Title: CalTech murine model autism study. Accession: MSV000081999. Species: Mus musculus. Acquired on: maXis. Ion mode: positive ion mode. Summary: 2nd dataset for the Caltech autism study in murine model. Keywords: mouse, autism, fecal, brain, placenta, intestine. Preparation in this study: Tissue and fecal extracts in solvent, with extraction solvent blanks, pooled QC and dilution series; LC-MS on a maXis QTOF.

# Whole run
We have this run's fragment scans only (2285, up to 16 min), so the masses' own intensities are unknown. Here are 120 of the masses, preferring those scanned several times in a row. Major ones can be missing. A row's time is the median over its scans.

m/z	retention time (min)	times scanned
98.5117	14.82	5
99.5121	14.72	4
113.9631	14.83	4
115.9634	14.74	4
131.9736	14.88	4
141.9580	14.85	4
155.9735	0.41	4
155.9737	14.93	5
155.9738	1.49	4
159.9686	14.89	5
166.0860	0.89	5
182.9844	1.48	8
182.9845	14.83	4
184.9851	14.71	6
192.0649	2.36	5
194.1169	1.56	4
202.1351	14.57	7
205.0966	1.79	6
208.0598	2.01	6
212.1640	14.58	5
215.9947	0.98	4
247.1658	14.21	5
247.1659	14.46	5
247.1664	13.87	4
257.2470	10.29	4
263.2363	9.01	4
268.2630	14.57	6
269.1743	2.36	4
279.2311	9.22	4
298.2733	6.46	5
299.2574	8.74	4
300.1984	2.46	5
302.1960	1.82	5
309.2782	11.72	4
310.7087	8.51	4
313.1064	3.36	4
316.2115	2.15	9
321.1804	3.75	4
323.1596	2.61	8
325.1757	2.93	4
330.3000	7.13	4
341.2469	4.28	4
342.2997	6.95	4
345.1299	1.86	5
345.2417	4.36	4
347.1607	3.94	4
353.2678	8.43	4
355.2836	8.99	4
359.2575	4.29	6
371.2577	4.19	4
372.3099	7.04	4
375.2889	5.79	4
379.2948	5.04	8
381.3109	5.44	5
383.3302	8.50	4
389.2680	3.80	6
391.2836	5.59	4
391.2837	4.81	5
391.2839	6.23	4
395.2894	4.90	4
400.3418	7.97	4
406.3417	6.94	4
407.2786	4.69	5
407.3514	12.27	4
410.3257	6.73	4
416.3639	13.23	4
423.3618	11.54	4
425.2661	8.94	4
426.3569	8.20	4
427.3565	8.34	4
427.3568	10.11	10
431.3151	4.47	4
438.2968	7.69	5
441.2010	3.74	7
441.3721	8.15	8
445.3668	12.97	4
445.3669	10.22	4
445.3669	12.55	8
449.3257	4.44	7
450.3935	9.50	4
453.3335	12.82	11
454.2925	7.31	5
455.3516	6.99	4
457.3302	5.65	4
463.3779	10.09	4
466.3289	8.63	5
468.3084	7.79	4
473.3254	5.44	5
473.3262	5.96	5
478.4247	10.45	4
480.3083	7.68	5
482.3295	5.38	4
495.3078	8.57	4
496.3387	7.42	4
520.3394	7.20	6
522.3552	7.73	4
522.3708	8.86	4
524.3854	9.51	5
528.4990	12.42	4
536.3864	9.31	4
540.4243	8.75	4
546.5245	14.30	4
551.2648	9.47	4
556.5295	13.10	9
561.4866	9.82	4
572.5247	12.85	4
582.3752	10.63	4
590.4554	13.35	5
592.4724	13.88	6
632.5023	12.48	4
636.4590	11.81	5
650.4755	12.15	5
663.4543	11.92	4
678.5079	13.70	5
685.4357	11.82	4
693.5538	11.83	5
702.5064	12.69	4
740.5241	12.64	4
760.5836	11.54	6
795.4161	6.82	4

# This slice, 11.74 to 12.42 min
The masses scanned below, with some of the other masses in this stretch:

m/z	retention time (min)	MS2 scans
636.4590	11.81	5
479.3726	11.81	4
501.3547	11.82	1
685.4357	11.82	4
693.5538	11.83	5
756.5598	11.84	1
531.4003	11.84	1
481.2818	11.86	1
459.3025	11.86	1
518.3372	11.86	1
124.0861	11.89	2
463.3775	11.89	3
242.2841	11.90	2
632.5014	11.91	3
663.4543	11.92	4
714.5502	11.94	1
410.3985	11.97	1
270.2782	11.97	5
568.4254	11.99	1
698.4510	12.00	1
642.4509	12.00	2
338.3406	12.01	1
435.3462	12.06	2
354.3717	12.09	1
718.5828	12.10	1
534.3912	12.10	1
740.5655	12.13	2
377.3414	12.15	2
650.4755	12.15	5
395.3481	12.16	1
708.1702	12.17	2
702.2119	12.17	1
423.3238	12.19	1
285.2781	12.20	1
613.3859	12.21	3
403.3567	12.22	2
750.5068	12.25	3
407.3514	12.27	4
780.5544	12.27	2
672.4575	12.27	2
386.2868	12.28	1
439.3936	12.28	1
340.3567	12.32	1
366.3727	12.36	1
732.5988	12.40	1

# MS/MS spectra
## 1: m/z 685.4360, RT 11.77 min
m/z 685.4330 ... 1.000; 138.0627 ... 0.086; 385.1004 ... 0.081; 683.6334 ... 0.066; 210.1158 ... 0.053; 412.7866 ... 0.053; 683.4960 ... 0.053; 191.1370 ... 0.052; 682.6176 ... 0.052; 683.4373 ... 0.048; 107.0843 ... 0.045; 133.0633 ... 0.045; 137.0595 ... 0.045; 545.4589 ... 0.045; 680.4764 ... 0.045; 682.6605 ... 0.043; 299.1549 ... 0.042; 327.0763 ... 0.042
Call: Best ion formula, uncertain: C42H63NaO4P+. This ion alone may not settle the call.

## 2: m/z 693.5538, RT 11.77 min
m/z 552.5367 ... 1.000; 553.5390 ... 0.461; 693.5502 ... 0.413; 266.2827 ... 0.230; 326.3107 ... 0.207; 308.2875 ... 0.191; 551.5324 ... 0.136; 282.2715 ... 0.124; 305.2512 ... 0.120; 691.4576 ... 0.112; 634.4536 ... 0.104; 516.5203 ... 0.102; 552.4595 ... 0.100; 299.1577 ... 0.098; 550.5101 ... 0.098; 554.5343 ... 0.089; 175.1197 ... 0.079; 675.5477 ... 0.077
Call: A weak lead: PE-Cer 35:0;O3, C37H77N2O7P, [M+H]+. A better scan would help confirm this. (p = 0.91).
Peak assignments:
693.5502: C37H78N2O7P+ (precursor)
266.2827: C18H36N+

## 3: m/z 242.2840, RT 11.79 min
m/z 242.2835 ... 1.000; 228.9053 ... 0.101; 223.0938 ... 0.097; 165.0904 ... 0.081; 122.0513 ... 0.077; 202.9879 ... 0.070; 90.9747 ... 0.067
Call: Best ion formula, uncertain: C16H36N+.

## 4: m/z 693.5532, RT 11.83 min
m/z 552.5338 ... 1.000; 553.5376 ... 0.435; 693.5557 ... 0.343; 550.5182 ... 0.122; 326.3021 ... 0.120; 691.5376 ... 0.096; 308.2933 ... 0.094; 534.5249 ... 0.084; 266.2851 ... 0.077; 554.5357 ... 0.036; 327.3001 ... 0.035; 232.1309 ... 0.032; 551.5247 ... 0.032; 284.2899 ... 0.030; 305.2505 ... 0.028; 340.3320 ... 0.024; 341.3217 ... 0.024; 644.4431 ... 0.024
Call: Probably PE-Cer 35:0;O3, C37H77N2O7P, as [M+H]+. (p = 0.88).
Peak assignments:
693.5557: C37H78N2O7P+ (precursor)
552.5338: C35H70NO3+ (loss of C2H8NO4P)
550.5182: C35H68NO3+
308.2933: C20H38NO+

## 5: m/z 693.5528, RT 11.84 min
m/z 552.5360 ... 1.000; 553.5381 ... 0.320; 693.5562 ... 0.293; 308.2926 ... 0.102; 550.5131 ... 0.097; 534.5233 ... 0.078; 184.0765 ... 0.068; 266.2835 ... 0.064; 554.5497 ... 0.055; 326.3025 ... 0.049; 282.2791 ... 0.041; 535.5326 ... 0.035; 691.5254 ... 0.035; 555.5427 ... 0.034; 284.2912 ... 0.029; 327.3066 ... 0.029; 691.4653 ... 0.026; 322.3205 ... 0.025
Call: Composition C37H78N2O7P+; not identified further. (p = 0.98).
Peak assignments:
693.5562: C37H78N2O7P+ (precursor)
554.5497: C35H72NO3+ (loss of C2H6NO4P)
534.5233: C35H68NO2+
326.3025: C20H40NO2+
308.2926: C20H38NO+
266.2835: C18H36N+

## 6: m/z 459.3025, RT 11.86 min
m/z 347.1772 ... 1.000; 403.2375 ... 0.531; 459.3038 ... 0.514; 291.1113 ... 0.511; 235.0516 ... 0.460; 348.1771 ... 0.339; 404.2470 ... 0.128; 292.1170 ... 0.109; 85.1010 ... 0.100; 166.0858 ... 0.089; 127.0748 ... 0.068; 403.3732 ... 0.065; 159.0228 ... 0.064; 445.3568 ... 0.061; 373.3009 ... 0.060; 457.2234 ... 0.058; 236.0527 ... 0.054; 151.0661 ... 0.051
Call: Small ions: 166.0858 C9H12NO2+, 127.0748 C7H11O2+, 85.1010 C6H13+. No formula scored well. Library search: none.

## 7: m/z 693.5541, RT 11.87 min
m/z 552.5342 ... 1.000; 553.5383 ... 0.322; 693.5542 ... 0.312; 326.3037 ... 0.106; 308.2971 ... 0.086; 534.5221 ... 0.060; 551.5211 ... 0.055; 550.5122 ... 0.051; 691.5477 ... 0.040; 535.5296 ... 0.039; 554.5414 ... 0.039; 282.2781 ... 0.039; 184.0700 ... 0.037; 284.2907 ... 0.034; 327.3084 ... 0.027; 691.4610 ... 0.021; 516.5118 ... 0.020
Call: Probably PE-Cer 35:0;O3, C37H77N2O7P, as [M+H]+. (p = 0.89).
Peak assignments:
693.5542: C37H78N2O7P+ (precursor)
552.5342: C35H70NO3+ (loss of C2H8NO4P)
534.5221: C35H68NO2+
326.3037: C20H40NO2+

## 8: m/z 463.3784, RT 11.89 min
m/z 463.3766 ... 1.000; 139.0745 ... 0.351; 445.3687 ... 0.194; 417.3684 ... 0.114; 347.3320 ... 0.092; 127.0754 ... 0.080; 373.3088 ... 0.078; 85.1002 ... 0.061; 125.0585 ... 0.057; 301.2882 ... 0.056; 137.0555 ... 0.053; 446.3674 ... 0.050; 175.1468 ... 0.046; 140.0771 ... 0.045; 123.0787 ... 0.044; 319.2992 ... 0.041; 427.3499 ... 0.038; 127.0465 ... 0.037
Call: C29H51O4+; most likely C29H50O4 as [M+H]+. No structure assigned. A better scan would help confirm this. (p = 0.76).
Candidates for C29H50O4 [M+H]+, with the chance of each:
0.25 Alpha-Tocospiro A, CC(=O)C1(O)C(C)=C(C)C(=O)C12CCC(C)(CCCC(C)CCCC(C)CCCC(C)C)O2
0.05 CC(=O)C12OC(C)(CCCC(C)CCCC(C)CCCC(C)C)CCC1(O)C(=O)C(C)=C2C
0.03 CC1=C2CCC(C)(CCCC(C)CCCC(C)CCCC(C)C)OC23OC3(C)C(C)(O)C1=O
0.67 none of these
Peak assignments:
463.3766: C29H51O4+ (precursor)
373.3088: C25H41O2+ (loss of C4H10O2)
301.2882: C22H37+ (loss of C7H14O4)
175.1468: C13H19+
139.0745: C8H11O2+
127.0754: C7H11O2+
125.0585: C7H9O2+
85.1002: C6H13+

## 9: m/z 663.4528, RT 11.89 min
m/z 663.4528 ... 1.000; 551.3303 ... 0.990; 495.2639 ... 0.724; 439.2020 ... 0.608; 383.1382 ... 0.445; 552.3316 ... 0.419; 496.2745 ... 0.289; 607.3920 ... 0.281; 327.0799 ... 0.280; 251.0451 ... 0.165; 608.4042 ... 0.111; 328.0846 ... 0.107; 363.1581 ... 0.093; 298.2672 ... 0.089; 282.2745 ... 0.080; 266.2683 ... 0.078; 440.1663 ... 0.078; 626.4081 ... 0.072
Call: Composition C42H64O4P+; not identified further. (p = 0.98). Class: Organic phosphoric acids and derivatives.
Peak assignments:
663.4528: C42H64O4P+ (precursor)
495.2639: C30H40O4P+ (loss of C12H24)
439.2020: C26H32O4P+
383.1382: C22H24O4P+
251.0451: C12H12O4P+

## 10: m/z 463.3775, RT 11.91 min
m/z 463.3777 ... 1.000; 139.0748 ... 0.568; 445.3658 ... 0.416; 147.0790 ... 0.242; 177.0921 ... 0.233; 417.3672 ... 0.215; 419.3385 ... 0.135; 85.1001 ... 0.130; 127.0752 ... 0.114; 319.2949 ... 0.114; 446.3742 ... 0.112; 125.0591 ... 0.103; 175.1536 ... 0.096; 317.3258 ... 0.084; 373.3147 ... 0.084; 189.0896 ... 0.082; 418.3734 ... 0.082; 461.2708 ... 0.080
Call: Composition C29H51O4+; not identified further.

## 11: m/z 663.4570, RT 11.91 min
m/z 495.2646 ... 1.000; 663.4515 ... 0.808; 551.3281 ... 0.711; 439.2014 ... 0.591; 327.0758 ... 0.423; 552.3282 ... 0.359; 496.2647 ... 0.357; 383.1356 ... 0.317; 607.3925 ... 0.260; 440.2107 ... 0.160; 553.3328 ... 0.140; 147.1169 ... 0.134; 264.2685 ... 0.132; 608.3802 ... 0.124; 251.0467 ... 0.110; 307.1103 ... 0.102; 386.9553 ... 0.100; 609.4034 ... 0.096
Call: Neutral losses: C4H8 to 607.3925. No formula scored well. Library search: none.

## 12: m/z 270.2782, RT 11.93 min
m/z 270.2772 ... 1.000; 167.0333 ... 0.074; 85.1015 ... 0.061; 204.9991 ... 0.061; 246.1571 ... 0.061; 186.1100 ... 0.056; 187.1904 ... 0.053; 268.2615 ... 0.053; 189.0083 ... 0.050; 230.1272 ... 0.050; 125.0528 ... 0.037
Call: Best ion formula, uncertain: C17H36NO+. A better scan would help confirm this.

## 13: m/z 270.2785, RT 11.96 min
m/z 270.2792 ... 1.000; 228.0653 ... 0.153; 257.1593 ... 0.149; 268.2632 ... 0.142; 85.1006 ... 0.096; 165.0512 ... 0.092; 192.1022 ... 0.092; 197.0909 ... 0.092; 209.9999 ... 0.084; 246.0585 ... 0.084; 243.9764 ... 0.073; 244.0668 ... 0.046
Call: Best ion formula, uncertain: C17H36NO+.

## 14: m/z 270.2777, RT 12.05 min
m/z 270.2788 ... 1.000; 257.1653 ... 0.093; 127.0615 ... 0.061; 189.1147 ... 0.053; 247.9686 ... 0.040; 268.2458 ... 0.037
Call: Best ion formula, uncertain: C17H36NO+. A better scan would help confirm this.

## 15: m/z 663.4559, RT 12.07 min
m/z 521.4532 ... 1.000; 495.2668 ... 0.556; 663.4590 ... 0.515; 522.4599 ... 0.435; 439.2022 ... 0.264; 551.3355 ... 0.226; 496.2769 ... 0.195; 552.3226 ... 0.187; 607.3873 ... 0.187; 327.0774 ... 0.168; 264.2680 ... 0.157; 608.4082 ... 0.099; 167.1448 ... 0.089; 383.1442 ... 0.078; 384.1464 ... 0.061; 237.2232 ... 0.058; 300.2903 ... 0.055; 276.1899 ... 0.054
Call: Ranked ion formulas (unconfirmed): C37H63N2O8+, score 0.15. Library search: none.

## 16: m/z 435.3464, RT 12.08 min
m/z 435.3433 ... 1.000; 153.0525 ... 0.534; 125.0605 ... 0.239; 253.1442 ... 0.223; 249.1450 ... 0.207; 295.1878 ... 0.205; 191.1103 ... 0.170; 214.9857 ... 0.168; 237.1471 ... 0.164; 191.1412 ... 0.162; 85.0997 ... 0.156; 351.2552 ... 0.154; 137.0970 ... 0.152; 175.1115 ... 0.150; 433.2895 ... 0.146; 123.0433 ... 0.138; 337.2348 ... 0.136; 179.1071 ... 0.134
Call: Best ion formula, uncertain: C27H47O4+. A better scan would help confirm this.

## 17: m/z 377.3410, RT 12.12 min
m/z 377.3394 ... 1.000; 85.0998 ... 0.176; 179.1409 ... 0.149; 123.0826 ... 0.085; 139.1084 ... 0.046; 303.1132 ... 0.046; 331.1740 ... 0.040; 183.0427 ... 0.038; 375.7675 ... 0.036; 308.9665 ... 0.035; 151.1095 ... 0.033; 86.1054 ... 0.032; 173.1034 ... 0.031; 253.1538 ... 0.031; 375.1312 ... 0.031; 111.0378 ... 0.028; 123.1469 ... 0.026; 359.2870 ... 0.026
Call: Best ion formula, uncertain: C25H45O2+. A better scan would help confirm this.

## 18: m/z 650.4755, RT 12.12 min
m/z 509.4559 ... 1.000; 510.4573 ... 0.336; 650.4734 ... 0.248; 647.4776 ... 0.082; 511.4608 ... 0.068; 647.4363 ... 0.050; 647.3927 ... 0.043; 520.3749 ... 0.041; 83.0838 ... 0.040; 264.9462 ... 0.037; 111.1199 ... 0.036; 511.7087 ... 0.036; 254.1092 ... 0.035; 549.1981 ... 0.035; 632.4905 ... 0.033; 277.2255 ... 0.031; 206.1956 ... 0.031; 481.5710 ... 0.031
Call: Lipid: PE 29:0 (C34H68NO8P, [M+H]+).
Peak assignments:
650.4734: C34H69NO8P+ (precursor)
520.3749: C27H55NO6P+ (loss of C7H14O2)

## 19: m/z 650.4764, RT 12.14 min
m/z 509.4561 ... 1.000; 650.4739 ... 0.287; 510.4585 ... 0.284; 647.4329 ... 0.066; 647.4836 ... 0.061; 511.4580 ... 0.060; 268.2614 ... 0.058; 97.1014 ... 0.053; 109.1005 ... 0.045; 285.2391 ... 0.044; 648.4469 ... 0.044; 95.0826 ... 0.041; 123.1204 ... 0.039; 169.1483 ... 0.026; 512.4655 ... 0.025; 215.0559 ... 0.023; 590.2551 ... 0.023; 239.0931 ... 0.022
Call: [M+H]+ of PE 29:0, C34H68NO8P (rule-based lipid annotation).
Peak assignments:
650.4739: C34H69NO8P+ (precursor)
268.2614: C17H34NO+
109.1005: C8H13+
97.1014: C7H13+

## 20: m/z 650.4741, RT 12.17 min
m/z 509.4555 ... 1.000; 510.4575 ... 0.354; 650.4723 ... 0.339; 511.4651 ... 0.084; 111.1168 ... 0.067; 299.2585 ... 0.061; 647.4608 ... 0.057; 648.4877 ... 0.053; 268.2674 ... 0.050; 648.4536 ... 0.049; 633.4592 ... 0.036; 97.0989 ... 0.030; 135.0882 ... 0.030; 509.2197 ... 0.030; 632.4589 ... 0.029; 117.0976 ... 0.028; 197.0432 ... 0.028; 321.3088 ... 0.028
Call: PE 29:0, C34H68NO8P, [M+H]+; phosphatidylethanolamine by its class-specific fragments.
Peak assignments:
650.4723: C34H69NO8P+ (precursor)
509.4555: C32H61O4+ (loss of C2H8NO4P)
111.1168: C8H15+

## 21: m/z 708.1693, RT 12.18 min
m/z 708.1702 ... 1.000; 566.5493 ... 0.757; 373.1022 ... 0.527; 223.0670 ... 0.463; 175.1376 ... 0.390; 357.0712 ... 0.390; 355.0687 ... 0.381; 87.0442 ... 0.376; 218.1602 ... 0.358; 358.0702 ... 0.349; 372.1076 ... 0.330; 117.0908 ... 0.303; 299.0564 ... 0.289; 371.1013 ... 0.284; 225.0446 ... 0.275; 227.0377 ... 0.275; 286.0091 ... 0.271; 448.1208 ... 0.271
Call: Small ions: 117.0908 C6H13O2+. No formula scored well. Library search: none.

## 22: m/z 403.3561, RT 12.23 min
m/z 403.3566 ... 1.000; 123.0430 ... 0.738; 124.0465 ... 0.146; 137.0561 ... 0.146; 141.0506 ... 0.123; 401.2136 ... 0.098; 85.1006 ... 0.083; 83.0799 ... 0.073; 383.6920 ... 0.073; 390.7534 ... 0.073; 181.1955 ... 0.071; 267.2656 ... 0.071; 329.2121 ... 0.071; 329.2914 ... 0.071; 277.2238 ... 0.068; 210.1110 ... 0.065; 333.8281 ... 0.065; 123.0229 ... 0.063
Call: C27H47O2+; most likely C27H46O2 as [M+H]+. No structure assigned. (p = 0.80).
Candidates for C27H46O2 [M+H]+, with the chance of each:
0.14 5-((Z)-henicos-14-en-1-yl)resorcinol, CCCCCCC=CCCCCCCCCCCCCCc1cc(O)cc(O)c1
0.03 5-[(Z)-henicos-8-enyl]benzene-1,3-diol, CCCCCCCCCCCCC=CCCCCCCCc1cc(O)cc(O)c1
0.83 none of these
Peak assignments:
403.3566: C27H47O2+ (precursor)
123.0430: C7H7O2+
85.1006: C6H13+

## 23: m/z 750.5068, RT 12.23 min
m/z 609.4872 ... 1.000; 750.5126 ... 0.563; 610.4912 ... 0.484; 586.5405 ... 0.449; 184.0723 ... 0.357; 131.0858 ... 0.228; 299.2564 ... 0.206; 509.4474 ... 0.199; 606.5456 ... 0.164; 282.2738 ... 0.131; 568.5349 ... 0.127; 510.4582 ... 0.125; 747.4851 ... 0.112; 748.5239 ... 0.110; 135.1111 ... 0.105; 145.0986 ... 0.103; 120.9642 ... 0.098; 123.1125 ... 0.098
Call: Neutral losses: C2H8NO4P to 609.4872. No formula scored well. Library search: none.

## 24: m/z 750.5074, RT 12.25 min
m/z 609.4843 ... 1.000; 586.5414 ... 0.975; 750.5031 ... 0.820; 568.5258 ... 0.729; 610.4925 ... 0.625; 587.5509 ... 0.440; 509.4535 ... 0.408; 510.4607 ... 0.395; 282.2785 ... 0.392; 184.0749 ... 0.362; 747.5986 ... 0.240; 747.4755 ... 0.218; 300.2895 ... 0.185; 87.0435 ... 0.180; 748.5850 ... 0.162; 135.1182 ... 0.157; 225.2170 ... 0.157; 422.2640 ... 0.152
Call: Best ion formula, uncertain: C42H73NO8P+. A better scan would help confirm this.

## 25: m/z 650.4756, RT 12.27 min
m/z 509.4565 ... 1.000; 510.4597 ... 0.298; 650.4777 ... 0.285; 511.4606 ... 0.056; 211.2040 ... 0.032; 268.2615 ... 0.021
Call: PE 29:0, C34H68NO8P, [M+H]+; phosphatidylethanolamine by its class-specific fragments.

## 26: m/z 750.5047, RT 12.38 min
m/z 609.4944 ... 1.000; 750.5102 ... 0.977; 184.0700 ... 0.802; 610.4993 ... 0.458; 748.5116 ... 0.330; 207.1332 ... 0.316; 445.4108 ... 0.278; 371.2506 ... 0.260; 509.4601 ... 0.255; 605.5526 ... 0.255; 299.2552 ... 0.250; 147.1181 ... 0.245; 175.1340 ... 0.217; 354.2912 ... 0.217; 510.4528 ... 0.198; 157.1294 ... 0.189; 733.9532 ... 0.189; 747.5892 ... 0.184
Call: No formula scored well. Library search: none.

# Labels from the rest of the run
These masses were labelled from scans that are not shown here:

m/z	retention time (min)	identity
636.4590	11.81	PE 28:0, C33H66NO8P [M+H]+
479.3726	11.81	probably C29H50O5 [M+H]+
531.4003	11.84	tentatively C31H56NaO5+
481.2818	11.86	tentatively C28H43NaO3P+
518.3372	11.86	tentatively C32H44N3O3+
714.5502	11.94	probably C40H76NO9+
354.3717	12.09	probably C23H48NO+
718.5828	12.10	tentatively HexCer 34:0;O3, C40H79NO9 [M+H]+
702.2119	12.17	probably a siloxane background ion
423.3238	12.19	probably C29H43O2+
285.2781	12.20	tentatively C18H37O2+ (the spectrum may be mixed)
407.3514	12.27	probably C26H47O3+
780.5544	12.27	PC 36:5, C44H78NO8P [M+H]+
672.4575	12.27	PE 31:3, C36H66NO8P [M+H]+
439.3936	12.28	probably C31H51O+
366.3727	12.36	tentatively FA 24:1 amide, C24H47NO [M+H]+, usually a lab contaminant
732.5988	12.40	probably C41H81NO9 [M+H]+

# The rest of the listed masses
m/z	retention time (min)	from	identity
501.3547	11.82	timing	probably [M+Na]+ of the molecule that gives 479.3726 (C29H50O5)
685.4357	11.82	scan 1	tentatively C42H63NaO4P+
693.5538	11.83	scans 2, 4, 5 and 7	likely PE-Cer 35:0;O3, C37H77N2O7P [M+H]+
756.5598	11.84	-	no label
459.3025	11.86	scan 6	no label
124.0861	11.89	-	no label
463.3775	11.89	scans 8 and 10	probably C29H50O4 [M+H]+
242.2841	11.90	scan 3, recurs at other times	tentatively C16H36N+ (perhaps background, or a peak's tail)
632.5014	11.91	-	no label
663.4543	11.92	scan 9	C42H64O4P+
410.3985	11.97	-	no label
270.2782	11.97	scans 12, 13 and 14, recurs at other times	tentatively C17H36NO+ (perhaps background, or a peak's tail)
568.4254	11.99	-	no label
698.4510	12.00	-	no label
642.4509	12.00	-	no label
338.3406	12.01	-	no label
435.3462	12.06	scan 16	tentatively C27H47O4+
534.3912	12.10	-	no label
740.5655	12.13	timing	probably [M+Na]+ of the molecule that gives 718.5828 (tentatively HexCer 34:0;O3)
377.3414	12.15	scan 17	tentatively C25H45O2+
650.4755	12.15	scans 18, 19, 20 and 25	PE 29:0, C34H68NO8P [M+H]+
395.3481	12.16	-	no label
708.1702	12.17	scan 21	no label
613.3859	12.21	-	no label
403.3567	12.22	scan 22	probably C27H46O2 [M+H]+
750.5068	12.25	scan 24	tentatively C42H73NO8P+
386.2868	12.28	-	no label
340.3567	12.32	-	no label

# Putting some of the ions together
- At 11.81 min, 2 masses probably come from one molecule, C29H50O5: 479.3726 [M+H]+ and 501.3547 [M+Na]+.
- At 12.10 min, 2 masses probably come from one molecule, tentatively HexCer 34:0;O3 (C40H79NO9): 718.5828 [M+H]+ and 740.5655 [M+Na]+.